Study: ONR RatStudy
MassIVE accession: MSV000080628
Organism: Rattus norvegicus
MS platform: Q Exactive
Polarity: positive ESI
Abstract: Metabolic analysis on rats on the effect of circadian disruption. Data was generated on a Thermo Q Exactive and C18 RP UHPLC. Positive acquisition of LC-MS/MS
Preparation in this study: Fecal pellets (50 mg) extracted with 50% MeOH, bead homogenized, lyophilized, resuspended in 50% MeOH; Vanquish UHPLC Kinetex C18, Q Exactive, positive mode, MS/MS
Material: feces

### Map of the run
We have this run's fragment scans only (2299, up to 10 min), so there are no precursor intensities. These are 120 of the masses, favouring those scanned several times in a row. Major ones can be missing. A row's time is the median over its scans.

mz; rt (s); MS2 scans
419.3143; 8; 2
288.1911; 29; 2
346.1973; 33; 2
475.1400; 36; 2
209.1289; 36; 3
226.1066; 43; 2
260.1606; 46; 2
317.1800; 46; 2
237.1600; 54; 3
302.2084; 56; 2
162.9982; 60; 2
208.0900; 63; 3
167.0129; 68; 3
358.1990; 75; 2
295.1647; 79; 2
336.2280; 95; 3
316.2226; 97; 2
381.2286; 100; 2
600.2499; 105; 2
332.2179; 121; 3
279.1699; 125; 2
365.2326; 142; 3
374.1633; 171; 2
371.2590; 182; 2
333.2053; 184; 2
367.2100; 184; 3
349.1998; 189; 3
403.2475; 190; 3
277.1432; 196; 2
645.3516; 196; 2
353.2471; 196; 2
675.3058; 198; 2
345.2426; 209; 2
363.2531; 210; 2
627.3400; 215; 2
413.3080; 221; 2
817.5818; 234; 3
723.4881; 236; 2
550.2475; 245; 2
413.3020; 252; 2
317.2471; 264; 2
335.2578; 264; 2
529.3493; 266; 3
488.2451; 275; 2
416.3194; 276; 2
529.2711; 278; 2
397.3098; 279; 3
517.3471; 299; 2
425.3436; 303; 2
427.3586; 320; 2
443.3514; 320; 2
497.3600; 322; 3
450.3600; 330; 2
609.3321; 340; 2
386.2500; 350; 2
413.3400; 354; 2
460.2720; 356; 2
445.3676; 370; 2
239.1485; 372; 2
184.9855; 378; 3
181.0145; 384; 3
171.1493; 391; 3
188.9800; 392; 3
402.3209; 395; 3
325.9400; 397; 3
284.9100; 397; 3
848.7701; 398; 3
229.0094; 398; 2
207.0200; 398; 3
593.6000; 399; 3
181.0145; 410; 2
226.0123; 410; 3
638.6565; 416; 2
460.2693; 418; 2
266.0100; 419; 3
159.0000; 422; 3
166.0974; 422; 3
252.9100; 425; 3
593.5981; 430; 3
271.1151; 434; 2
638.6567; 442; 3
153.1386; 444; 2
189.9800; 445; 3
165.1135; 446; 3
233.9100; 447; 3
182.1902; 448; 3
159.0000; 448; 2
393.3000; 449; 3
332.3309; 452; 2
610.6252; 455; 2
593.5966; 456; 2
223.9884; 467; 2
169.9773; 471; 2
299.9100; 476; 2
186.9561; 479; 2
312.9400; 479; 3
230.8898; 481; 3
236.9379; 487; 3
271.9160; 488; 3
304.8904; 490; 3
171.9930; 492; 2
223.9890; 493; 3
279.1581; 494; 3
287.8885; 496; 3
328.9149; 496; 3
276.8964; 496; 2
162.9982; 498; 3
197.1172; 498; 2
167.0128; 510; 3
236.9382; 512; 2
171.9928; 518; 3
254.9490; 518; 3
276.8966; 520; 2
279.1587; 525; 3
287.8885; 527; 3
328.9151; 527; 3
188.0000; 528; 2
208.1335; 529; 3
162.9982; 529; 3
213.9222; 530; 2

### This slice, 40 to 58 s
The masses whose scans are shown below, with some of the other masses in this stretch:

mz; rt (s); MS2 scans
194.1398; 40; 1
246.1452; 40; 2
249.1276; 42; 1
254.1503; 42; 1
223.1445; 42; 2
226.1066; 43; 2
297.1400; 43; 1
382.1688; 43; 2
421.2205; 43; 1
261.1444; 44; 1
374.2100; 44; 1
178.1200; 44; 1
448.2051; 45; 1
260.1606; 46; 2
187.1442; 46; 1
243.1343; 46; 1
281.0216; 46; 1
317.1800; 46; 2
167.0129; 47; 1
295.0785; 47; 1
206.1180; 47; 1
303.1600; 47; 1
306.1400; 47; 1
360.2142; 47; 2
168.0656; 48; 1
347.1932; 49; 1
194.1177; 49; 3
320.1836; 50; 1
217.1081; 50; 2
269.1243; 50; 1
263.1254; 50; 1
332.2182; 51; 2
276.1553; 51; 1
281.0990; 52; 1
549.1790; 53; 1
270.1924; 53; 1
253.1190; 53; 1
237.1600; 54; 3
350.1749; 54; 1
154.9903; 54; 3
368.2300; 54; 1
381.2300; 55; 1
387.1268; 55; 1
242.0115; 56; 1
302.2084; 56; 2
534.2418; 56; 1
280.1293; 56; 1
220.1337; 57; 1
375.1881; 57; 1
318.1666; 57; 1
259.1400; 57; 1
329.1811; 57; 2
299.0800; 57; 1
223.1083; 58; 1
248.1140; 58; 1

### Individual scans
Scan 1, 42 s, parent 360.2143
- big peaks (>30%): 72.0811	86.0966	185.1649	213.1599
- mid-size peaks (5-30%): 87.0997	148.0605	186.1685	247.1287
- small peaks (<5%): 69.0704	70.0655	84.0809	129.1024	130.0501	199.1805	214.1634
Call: Ion C16H30N3O6+, likely [M+H]+ of C16H29N3O6; structure open. Estimated probability 0.98. Likely class: Polypeptides.
Ranked candidates for C16H29N3O6 [M+H]+:
0.18 Leu-Val-Glu, CC(C)CC(N)C(=O)NC(C(=O)NC(CCC(=O)O)C(=O)O)C(C)C
0.09 Ile-Val-Glu, CCC(C)C(N)C(=O)NC(C(=O)NC(CCC(=O)O)C(=O)O)C(C)C
0.04 Val-Leu-Glu, CC(C)CC(NC(=O)C(N)C(C)C)C(=O)NC(CCC(=O)O)C(=O)O
0.69 none of these
Assigned peaks:
72.0811 = C4H10N+
86.0966 = C5H12N+
129.1024 = C6H13N2O+
148.0605 = C5H10NO4+
185.1649 = C10H21N2O+
199.1805 = C11H23N2O+
213.1599 = C11H21N2O2+
247.1287 = C10H19N2O5+

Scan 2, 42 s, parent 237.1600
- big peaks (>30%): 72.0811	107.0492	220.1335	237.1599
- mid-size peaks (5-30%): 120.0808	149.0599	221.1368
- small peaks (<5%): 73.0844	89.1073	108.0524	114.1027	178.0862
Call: [M+H]+ of C13H20N2O2; best candidate, uncertain: N-(4-aminobutyl)-3-(4-hydroxyphenyl)propanimidic acid, NCCCCNC(=O)CCc1ccc(O)cc1. Estimated probability 0.53.
Ranked candidates for C13H20N2O2 [M+H]+:
0.53 N-(4-aminobutyl)-3-(4-hydroxyphenyl)propanimidic acid, NCCCCNC(=O)CCc1ccc(O)cc1
0.09 N-(4-aminobutyl)-3-(2-hydroxyphenyl)propanamide, NCCCCNC(=O)CCc1ccccc1O
0.38 none of these
Assigned peaks:
72.0811 = C4H10N+
107.0492 = C7H7O+
120.0808 = C8H10N+
149.0599 = C9H9O2+ (C4H12N2 lost)
220.1335 = C13H18NO2+ (NH3 lost)
237.1599 = C13H21N2O2+ (precursor)

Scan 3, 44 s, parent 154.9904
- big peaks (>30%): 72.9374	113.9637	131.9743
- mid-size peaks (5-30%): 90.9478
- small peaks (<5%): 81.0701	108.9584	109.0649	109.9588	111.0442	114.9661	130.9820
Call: Reads as inorganic or metal-containing ion. Estimated probability 0.80.

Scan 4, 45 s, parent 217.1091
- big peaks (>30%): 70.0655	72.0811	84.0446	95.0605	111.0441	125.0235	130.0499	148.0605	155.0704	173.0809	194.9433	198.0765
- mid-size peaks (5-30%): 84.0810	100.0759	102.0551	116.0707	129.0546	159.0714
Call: Small ions: 100.0759 C5H10NO+, 95.0605 C5H7N2+, 84.0810 C5H10N+, 84.0446 C4H6NO+, 72.0811 C4H10N+, 70.0655 C4H8N+. Commonly read as 84.0810 (lysine or pipecolate immonium), 84.0446 (glutamate or glutamine fragment), 70.0655 (proline immonium), though other structures fit. No formula scored well. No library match.

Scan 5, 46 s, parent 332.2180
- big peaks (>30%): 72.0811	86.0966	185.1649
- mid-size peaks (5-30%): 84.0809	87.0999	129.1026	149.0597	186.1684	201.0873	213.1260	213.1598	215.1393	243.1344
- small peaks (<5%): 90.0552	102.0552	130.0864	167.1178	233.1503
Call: Ion C15H30N3O5+, likely [M+H]+ of C15H29N3O5; structure open. Estimated probability 0.98.
Assigned peaks:
72.0811 = C4H10N+
84.0809 = C5H10N+
86.0966 = C5H12N+
102.0552 = C4H8NO2+
129.1026 = C6H13N2O+
149.0597 = C9H9O2+
185.1649 = C10H21N2O+
201.0873 = C8H13N2O4+
213.1598 = C11H21N2O2+
215.1393 = C10H19N2O3+
243.1344 = C11H19N2O4+ (C4H11NO lost)

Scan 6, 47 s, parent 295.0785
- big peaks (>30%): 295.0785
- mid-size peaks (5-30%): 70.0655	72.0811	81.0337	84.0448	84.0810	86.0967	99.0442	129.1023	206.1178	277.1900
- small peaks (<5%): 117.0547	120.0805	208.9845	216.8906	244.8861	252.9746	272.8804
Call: Small ions: 120.0805 C8H10N+, 117.0547 C5H9O3+, 99.0442 C5H7O2+, 86.0967 C5H12N+, 84.0810 C5H10N+, 84.0448 C4H6NO+, 81.0337 C5H5O+, 72.0811 C4H10N+, 70.0655 C4H8N+. Commonly read as 120.0805 (phenylalanine immonium), 86.0967 (leucine or isoleucine immonium), 84.0810 (lysine or pipecolate immonium), though other structures fit. No formula scored well. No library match.

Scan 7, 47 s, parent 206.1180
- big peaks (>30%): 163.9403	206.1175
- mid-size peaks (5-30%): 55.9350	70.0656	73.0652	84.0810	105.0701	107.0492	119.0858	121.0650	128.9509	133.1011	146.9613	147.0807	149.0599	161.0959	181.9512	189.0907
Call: Tentative composition C12H16NO2+. Estimated probability 0.86.
Assigned peaks:
70.0656 = C4H8N+
73.0652 = C4H9O+
84.0810 = C5H10N+
105.0701 = C8H9+
107.0492 = C7H7O+ (C5H9NO lost)
119.0858 = C9H11+ (C3H5NO2 lost)
121.0650 = C8H9O+ (C4H7NO lost)
133.1011 = C10H13+ (C2H3NO2 lost)
147.0807 = C10H11O+ (C2H5NO lost)
149.0599 = C9H9O2+ (C3H7N lost)
161.0959 = C11H13O+ (CH3NO lost)
189.0907 = C12H13O2+ (NH3 lost)
206.1175 = C12H16NO2+ (precursor)

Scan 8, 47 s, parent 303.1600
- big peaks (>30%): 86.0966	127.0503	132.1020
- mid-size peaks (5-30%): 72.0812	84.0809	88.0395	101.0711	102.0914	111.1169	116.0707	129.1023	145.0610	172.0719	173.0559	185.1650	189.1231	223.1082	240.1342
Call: Small ions: 127.0503 C5H7N2O2+, 116.0707 C5H10NO2+, 111.1169 C8H15+, 101.0711 C4H9N2O+, 88.0395 C3H6NO2+, 86.0966 C5H12N+, 84.0809 C5H10N+, 72.0812 C4H10N+. Commonly read as 86.0966 (leucine or isoleucine immonium), though other structures fit. No formula scored well. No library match.

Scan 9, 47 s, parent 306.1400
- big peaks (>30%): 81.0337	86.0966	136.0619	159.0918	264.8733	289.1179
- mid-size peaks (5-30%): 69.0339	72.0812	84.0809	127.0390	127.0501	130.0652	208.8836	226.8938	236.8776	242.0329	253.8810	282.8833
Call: Small ions: 159.0918 C10H11N2+, 127.0501 C5H7N2O2+, 86.0966 C5H12N+, 84.0809 C5H10N+, 81.0337 C5H5O+, 72.0812 C4H10N+, 69.0339 C4H5O+. Commonly read as 159.0918 (tryptophan immonium), 86.0966 (leucine or isoleucine immonium), 84.0809 (lysine or pipecolate immonium), though other structures fit. No formula scored well. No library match.

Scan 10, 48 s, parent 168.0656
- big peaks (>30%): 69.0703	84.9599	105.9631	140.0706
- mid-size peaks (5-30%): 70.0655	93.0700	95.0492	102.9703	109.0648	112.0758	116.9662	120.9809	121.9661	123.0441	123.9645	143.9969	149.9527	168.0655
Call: Tentative composition C8H10NO3+. Some main peaks are unassigned, so the spectrum may be mixed.

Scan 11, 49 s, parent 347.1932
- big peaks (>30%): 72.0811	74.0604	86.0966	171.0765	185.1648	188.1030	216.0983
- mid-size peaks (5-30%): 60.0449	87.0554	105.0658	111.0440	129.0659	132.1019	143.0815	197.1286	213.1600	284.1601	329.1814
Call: Tentatively Ser-Gln-Ile, CCC(C)C(NC(=O)C(CCC(N)=O)NC(=O)C(N)CO)C(=O)O or a related isomer (C14H26N4O6, [M+H]+). Estimated probability 0.51.
Ranked candidates for C14H26N4O6 [M+H]+:
0.12 Ser-Gln-Ile, CCC(C)C(NC(=O)C(CCC(N)=O)NC(=O)C(N)CO)C(=O)O
0.05 Gln-Ser-Ile, CCC(C)C(NC(=O)C(CO)NC(=O)C(N)CCC(N)=O)C(=O)O
0.04 Ser-Gln-Leu, CC(C)CC(NC(=O)C(CCC(N)=O)NC(=O)C(N)CO)C(=O)O
0.03 Gln-Ser-Leu, CC(C)CC(NC(=O)C(CO)NC(=O)C(N)CCC(N)=O)C(=O)O
0.76 none of these
Assigned peaks:
60.0449 = C2H6NO+
72.0811 = C4H10N+
74.0604 = C3H8NO+
86.0966 = C5H12N+
87.0554 = C3H7N2O+
105.0658 = C3H9N2O2+
111.0440 = C6H7O2+
129.0659 = C5H9N2O2+
132.1019 = C6H14NO2+
143.0815 = C6H11N2O2+
171.0765 = C7H11N2O3+
185.1648 = C10H21N2O+
188.1030 = C7H14N3O3+
197.1286 = C10H17N2O2+
213.1600 = C11H21N2O2+
216.0983 = C8H14N3O4+
284.1601 = C13H22N3O4+ (CH5NO2 lost)
329.1814 = C14H25N4O5+ (H2O lost)

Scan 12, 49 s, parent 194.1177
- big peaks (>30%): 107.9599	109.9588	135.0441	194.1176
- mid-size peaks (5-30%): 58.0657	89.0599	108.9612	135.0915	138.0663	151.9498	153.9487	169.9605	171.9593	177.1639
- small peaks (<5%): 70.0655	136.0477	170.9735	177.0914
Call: Ion C11H16NO2+, likely [M+H]+ of C11H15NO2; structure open.

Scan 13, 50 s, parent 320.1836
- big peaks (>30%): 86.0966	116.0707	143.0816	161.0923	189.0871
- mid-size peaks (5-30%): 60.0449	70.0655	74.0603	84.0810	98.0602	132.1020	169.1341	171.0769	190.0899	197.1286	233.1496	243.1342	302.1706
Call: Tentative composition C13H26N3O6+. This scan alone may not settle the call. Estimated probability 0.57.
Ranked candidates for C13H25N3O6 [M+H]+:
0.06 Ser-Thr-Ile, CCC(C)C(NC(=O)C(NC(=O)C(N)CO)C(C)O)C(=O)O
0.05 Ser-Thr-Leu, CC(C)CC(NC(=O)C(NC(=O)C(N)CO)C(C)O)C(=O)O
0.89 none of these
Assigned peaks:
60.0449 = C2H6NO+
70.0655 = C4H8N+
74.0603 = C3H8NO+
84.0810 = C5H10N+
86.0966 = C5H12N+
98.0602 = C5H8NO+
116.0707 = C5H10NO2+
132.1020 = C6H14NO2+
143.0816 = C6H11N2O2+
161.0923 = C6H13N2O3+
169.1341 = C9H17N2O+
171.0769 = C7H11N2O3+
189.0871 = C7H13N2O4+
197.1286 = C10H17N2O2+
233.1496 = C10H21N2O4+ (C3H5NO2 lost)
243.1342 = C11H19N2O4+ (C2H7NO2 lost)
302.1706 = C13H24N3O5+ (H2O lost)

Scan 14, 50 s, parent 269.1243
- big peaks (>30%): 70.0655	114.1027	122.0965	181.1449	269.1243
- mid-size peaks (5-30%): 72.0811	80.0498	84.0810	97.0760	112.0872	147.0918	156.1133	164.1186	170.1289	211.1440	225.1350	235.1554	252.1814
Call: Mass differences fit CO2 to 225.1350. Small ions: 147.0918 C9H11N2+, 122.0965 C8H12N+, 97.0760 C5H9N2+, 84.0810 C5H10N+, 80.0498 C5H6N+, 72.0811 C4H10N+, 70.0655 C4H8N+. Commonly read as 70.0655 (proline immonium), though other structures fit. Ranked ion formulas (unconfirmed): C11H17N4O4+ 0.33. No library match.

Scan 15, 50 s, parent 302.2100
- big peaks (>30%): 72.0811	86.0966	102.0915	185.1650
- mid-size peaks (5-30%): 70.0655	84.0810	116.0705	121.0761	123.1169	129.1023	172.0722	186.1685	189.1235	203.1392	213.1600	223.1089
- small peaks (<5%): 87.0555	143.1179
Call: Tentative composition C14H28N3O4+. Estimated probability 0.63.
Ranked candidates for C14H27N3O4 [M+H]+:
0.09 Leu-Val-Ala, CC(C)CC(N)C(=O)NC(C(=O)NC(C)C(=O)O)C(C)C
0.08 Leu-Ala-Val, CC(C)CC(N)C(=O)NC(C)C(=O)NC(C(=O)O)C(C)C
0.06 Ile-Val-Ala, CCC(C)C(N)C(=O)NC(C(=O)NC(C)C(=O)O)C(C)C
0.06 Val-Leu-Ala, CC(C)CC(NC(=O)C(N)C(C)C)C(=O)NC(C)C(=O)O
0.06 Val-Ile-Ala, CCC(C)C(NC(=O)C(N)C(C)C)C(=O)NC(C)C(=O)O
0.65 none of these
Assigned peaks:
70.0655 = C4H8N+
72.0811 = C4H10N+
84.0810 = C5H10N+
86.0966 = C5H12N+
87.0555 = C3H7N2O+
102.0915 = C5H12NO+
116.0705 = C5H10NO2+
121.0761 = C7H9N2+
123.1169 = C9H15+
129.1023 = C6H13N2O+
143.1179 = C7H15N2O+
172.0722 = C6H10N3O3+
185.1650 = C10H21N2O+
189.1235 = C8H17N2O3+
203.1392 = C9H19N2O3+ (C5H9NO lost)
213.1600 = C11H21N2O2+ (C3H7NO2 lost)

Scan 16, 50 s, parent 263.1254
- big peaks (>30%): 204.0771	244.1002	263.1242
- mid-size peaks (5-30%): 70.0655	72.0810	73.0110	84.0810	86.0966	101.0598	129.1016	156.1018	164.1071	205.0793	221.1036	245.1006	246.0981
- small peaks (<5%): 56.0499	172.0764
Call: Mass differences fit NH3 to 246.0981. Small ions: 86.0966 C5H12N+, 84.0810 C5H10N+, 72.0810 C4H10N+, 70.0655 C4H8N+. No formula scored well. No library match.

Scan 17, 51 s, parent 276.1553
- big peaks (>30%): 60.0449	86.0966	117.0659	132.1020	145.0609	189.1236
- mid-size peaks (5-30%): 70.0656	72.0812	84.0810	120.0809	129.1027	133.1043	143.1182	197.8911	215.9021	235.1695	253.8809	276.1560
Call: Ion C11H22N3O5+, likely [M+H]+ of C11H21N3O5; structure open. Estimated probability 0.98. Likely class: Carboxylic acids and derivatives.
Ranked candidates for C11H21N3O5 [M+H]+:
0.45 Ser-Gly-Leu, CC(C)CC(NC(=O)CNC(=O)C(N)CO)C(=O)O
0.05 Ser-Gly-Ile, CCC(C)C(NC(=O)CNC(=O)C(N)CO)C(=O)O
0.50 none of these
Assigned peaks:
60.0449 = C2H6NO+
70.0656 = C4H8N+
72.0812 = C4H10N+
84.0810 = C5H10N+
86.0966 = C5H12N+
117.0659 = C4H9N2O2+
120.0809 = C8H10N+
129.1027 = C6H13N2O+
132.1020 = C6H14NO2+
143.1182 = C7H15N2O+
145.0609 = C5H9N2O3+
189.1236 = C8H17N2O3+ (C3H5NO2 lost)
276.1560 = C11H22N3O5+ (precursor)

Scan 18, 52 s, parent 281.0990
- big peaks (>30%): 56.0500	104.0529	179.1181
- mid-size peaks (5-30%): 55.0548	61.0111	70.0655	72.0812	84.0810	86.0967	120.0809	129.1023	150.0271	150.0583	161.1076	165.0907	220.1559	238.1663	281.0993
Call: [M+H]+ of C10H20N2O3S2; probably H-met-met-oh, CSCCC(N)C(=O)NC(CCSC)C(=O)O or a near isomer. Estimated probability 0.72. Likely class: Carboxylic acids and derivatives.
Assigned peaks:
55.0548 = C4H7+
56.0500 = C3H6N+
61.0111 = C2H5S+
70.0655 = C4H8N+
72.0812 = C4H10N+
84.0810 = C5H10N+
86.0967 = C5H12N+
104.0529 = C4H10NS+
120.0809 = C8H10N+
129.1023 = C6H13N2O+
150.0583 = C5H12NO2S+
161.1076 = C10H13N2+
165.0907 = C10H13O2+
179.1181 = C10H15N2O+
281.0993 = C10H21N2O3S2+ (precursor)

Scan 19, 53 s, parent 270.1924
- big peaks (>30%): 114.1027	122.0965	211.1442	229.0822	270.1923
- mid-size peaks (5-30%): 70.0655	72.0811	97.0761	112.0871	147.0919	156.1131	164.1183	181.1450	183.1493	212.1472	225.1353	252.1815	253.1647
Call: Tentative composition C12H24N5O2+. Estimated probability 0.69.
Ranked candidates for C12H23N5O2 [M+H]+:
0.10 cyclo(L-Leu-Arg), CC(C)CC1NC(=O)C(CCCNC(=N)N)NC1=O
0.90 none of these
Assigned peaks:
70.0655 = C4H8N+
72.0811 = C4H10N+
97.0761 = C5H9N2+
112.0871 = C5H10N3+
114.1027 = C5H12N3+
122.0965 = C8H12N+
147.0919 = C9H11N2+
156.1131 = C7H14N3O+
164.1183 = C9H14N3+
181.1450 = C9H17N4+ (C3H7NO2 lost)
183.1493 = C10H19N2O+ (C2H5N3O lost)
211.1442 = C11H19N2O2+ (CH5N3 lost)
225.1353 = C10H17N4O2+ (C2H7N lost)
252.1815 = C12H22N5O+ (H2O lost)
253.1647 = C12H21N4O2+ (NH3 lost)
270.1923 = C12H24N5O2+ (precursor)

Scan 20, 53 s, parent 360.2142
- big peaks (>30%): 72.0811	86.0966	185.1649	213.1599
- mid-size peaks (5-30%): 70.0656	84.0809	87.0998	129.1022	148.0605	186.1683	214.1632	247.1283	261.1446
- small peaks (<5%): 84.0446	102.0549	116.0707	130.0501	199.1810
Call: Tentatively Leu-Val-Glu, CC(C)CC(N)C(=O)NC(C(=O)NC(CCC(=O)O)C(=O)O)C(C)C or a related isomer (C16H29N3O6, [M+H]+). Estimated probability 0.51. Likely class: Polypeptides.
Ranked candidates for C16H29N3O6 [M+H]+:
0.08 Leu-Val-Glu, CC(C)CC(N)C(=O)NC(C(=O)NC(CCC(=O)O)C(=O)O)C(C)C
0.06 Val-Leu-Glu, CC(C)CC(NC(=O)C(N)C(C)C)C(=O)NC(CCC(=O)O)C(=O)O
0.86 none of these
Assigned peaks:
70.0656 = C4H8N+
72.0811 = C4H10N+
84.0809 = C5H10N+
86.0966 = C5H12N+
129.1022 = C6H13N2O+
130.0501 = C5H8NO3+
148.0605 = C5H10NO4+
185.1649 = C10H21N2O+
213.1599 = C11H21N2O2+
247.1283 = C10H19N2O5+
261.1446 = C11H21N2O5+ (C5H9NO lost)

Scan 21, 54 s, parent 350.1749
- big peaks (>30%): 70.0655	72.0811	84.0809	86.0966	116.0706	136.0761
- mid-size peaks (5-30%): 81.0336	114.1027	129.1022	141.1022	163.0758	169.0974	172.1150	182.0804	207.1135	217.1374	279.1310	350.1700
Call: Small ions: 136.0761 C8H10NO+, 116.0706 C5H10NO2+, 86.0966 C5H12N+, 84.0809 C5H10N+, 72.0811 C4H10N+, 70.0655 C4H8N+. Commonly read as 136.0761 (tyrosine immonium), 86.0966 (leucine or isoleucine immonium), 84.0809 (lysine or pipecolate immonium), though other structures fit. Ranked ion formulas (unconfirmed): C14H28N3O5S+ 0.10. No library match.

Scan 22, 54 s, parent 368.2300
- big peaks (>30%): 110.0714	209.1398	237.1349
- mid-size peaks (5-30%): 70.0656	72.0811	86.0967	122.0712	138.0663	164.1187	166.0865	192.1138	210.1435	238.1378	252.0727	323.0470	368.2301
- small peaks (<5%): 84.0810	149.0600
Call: Ion C17H30N5O4+, likely [M+H]+ of C17H29N5O4; structure open. Estimated probability 0.97.
Ranked candidates for C17H29N5O4 [M+H]+:
0.17 CCC(C)C(NC(=O)C(NC(=O)C(N)Cc1cnc[nH]1)C(C)C)C(=O)O
0.06 CC(C)CC(NC(=O)C(NC(=O)C(N)Cc1cnc[nH]1)C(C)C)C(=O)O
0.77 none of these
Assigned peaks:
70.0656 = C4H8N+
72.0811 = C4H10N+
86.0967 = C5H12N+
110.0714 = C5H8N3+
122.0712 = C6H8N3+
138.0663 = C6H8N3O+
164.1187 = C9H14N3+
166.0865 = C9H12NO2+
192.1138 = C10H14N3O+
209.1398 = C10H17N4O+
237.1349 = C11H17N4O2+
368.2301 = C17H30N5O4+ (precursor)

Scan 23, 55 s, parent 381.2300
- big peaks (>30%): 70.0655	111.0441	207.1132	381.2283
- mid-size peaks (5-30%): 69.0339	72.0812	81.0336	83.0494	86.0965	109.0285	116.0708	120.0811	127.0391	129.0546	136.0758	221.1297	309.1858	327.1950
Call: Small ions: 120.0811 C8H10N+, 116.0708 C5H10NO2+, 86.0965 C5H12N+, 83.0494 C5H7O+, 72.0812 C4H10N+, 70.0655 C4H8N+, 69.0339 C4H5O+. Commonly read as 120.0811 (phenylalanine immonium), 70.0655 (proline immonium), though other structures fit. Ranked ion formulas (unconfirmed): C20H34N2O3P+ 0.22. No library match.

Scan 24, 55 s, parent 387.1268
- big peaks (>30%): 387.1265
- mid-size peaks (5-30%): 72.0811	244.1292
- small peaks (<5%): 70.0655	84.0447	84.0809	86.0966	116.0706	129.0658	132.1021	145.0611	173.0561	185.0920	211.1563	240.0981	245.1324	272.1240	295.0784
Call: Small ions: 132.1021 C6H14NO2+, 129.0658 C5H9N2O2+, 116.0706 C5H10NO2+, 86.0966 C5H12N+, 84.0809 C5H10N+, 84.0447 C4H6NO+, 72.0811 C4H10N+, 70.0655 C4H8N+. Commonly read as 86.0966 (leucine or isoleucine immonium), 70.0655 (proline immonium), though other structures fit. No formula scored well. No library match.

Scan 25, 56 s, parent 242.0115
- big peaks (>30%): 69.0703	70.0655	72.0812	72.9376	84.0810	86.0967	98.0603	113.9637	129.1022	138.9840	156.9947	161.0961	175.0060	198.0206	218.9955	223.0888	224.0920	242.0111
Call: Mass differences fit CO2 to 198.0206. No formula scored well. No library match.

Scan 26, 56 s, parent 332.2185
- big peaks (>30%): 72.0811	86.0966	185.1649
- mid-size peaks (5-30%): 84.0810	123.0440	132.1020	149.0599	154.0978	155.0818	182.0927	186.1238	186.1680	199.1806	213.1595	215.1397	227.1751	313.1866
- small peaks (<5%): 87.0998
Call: Ion C15H30N3O5+, likely [M+H]+ of C15H29N3O5; structure open. Estimated probability 0.95.
Ranked candidates for C15H29N3O5 [M+H]+:
0.09 Leu-Val-Thr, CC(C)CC(N)C(=O)NC(C(=O)NC(C(=O)O)C(C)O)C(C)C
0.03 Ile-Val-Thr, CCC(C)C(N)C(=O)NC(C(=O)NC(C(=O)O)C(C)O)C(C)C
0.88 none of these
Assigned peaks:
72.0811 = C4H10N+
84.0810 = C5H10N+
86.0966 = C5H12N+
123.0440 = C7H7O2+
132.1020 = C6H14NO2+
149.0599 = C9H9O2+
154.0978 = C7H12N3O+
155.0818 = C7H11N2O2+
182.0927 = C8H12N3O2+
185.1649 = C10H21N2O+
186.1238 = C8H16N3O2+
199.1806 = C11H23N2O+
213.1595 = C11H21N2O2+
215.1397 = C10H19N2O3+
227.1751 = C12H23N2O2+

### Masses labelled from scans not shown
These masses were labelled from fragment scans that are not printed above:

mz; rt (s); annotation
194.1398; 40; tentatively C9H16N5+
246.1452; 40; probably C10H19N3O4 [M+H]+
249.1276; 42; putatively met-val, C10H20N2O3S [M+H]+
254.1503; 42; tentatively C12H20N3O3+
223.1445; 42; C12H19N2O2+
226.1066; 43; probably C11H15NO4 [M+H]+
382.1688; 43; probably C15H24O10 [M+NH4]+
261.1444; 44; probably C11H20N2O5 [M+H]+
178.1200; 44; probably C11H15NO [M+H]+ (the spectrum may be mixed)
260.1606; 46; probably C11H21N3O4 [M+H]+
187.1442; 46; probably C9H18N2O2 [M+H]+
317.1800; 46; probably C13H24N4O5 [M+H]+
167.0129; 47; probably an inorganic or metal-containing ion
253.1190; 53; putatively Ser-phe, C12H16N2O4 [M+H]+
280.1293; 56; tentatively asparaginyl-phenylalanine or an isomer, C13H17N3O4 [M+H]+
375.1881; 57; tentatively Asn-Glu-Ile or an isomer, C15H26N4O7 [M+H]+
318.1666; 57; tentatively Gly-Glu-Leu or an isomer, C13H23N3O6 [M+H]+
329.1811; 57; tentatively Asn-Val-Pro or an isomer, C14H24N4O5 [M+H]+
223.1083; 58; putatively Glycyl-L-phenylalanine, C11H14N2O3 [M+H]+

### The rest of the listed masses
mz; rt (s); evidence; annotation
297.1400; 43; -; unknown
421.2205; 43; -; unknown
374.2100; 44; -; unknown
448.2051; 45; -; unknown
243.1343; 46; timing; probably [M+NH4]+ of the molecule that gives 226.1066 (C11H15NO4)
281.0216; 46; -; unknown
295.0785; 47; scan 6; unknown
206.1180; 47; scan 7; tentatively C12H16NO2+
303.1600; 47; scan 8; unknown
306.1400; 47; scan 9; unknown
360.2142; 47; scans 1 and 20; tentatively Leu-Val-Glu or an isomer, C16H29N3O6 [M+H]+
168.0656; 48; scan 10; tentatively C8H10NO3+ (the spectrum may be mixed)
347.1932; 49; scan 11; tentatively Ser-Gln-Ile or an isomer, C14H26N4O6 [M+H]+
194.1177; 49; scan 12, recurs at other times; probably C11H15NO2 [M+H]+ (perhaps background, or a peak's tail)
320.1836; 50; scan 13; tentatively C13H26N3O6+
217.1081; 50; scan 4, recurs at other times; unknown (perhaps background, or a peak's tail)
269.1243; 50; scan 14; unknown
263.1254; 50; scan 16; unknown
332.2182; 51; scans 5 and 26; probably C15H29N3O5 [M+H]+
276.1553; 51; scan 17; probably C11H21N3O5 [M+H]+
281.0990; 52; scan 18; likely H-met-met-oh or an isomer, C10H20N2O3S2 [M+H]+
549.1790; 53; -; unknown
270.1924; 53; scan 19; tentatively C12H24N5O2+
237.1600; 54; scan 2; tentatively N-(4-aminobutyl)-3-(4-hydroxyphenyl)propanimidic acid, C13H20N2O2 [M+H]+
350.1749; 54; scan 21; unknown
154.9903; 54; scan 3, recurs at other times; probably an inorganic or metal-containing ion (perhaps background, or a peak's tail)
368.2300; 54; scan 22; probably C17H29N5O4 [M+H]+
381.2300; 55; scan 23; unknown
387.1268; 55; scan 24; unknown
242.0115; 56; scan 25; unknown
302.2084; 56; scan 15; tentatively C14H28N3O4+
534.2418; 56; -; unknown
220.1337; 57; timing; probably [M+H-NH3]+ of the molecule that gives 237.1600 (C13H20N2O2)
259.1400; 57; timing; probably [M+Na]+ of the molecule that gives 237.1600 (C13H20N2O2)
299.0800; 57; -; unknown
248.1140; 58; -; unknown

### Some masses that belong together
- At 43 s, 2 masses probably come from one molecule, C11H15NO4: 226.1066 [M+H]+ and 243.1343 [M+NH4]+.
- At 54 s, 3 masses probably come from one molecule, tentatively N-(4-aminobutyl)-3-(4-hydroxyphenyl)propanimidic acid (C13H20N2O2): 237.1600 [M+H]+, 259.1400 [M+Na]+ and 220.1337 [M+H-NH3]+.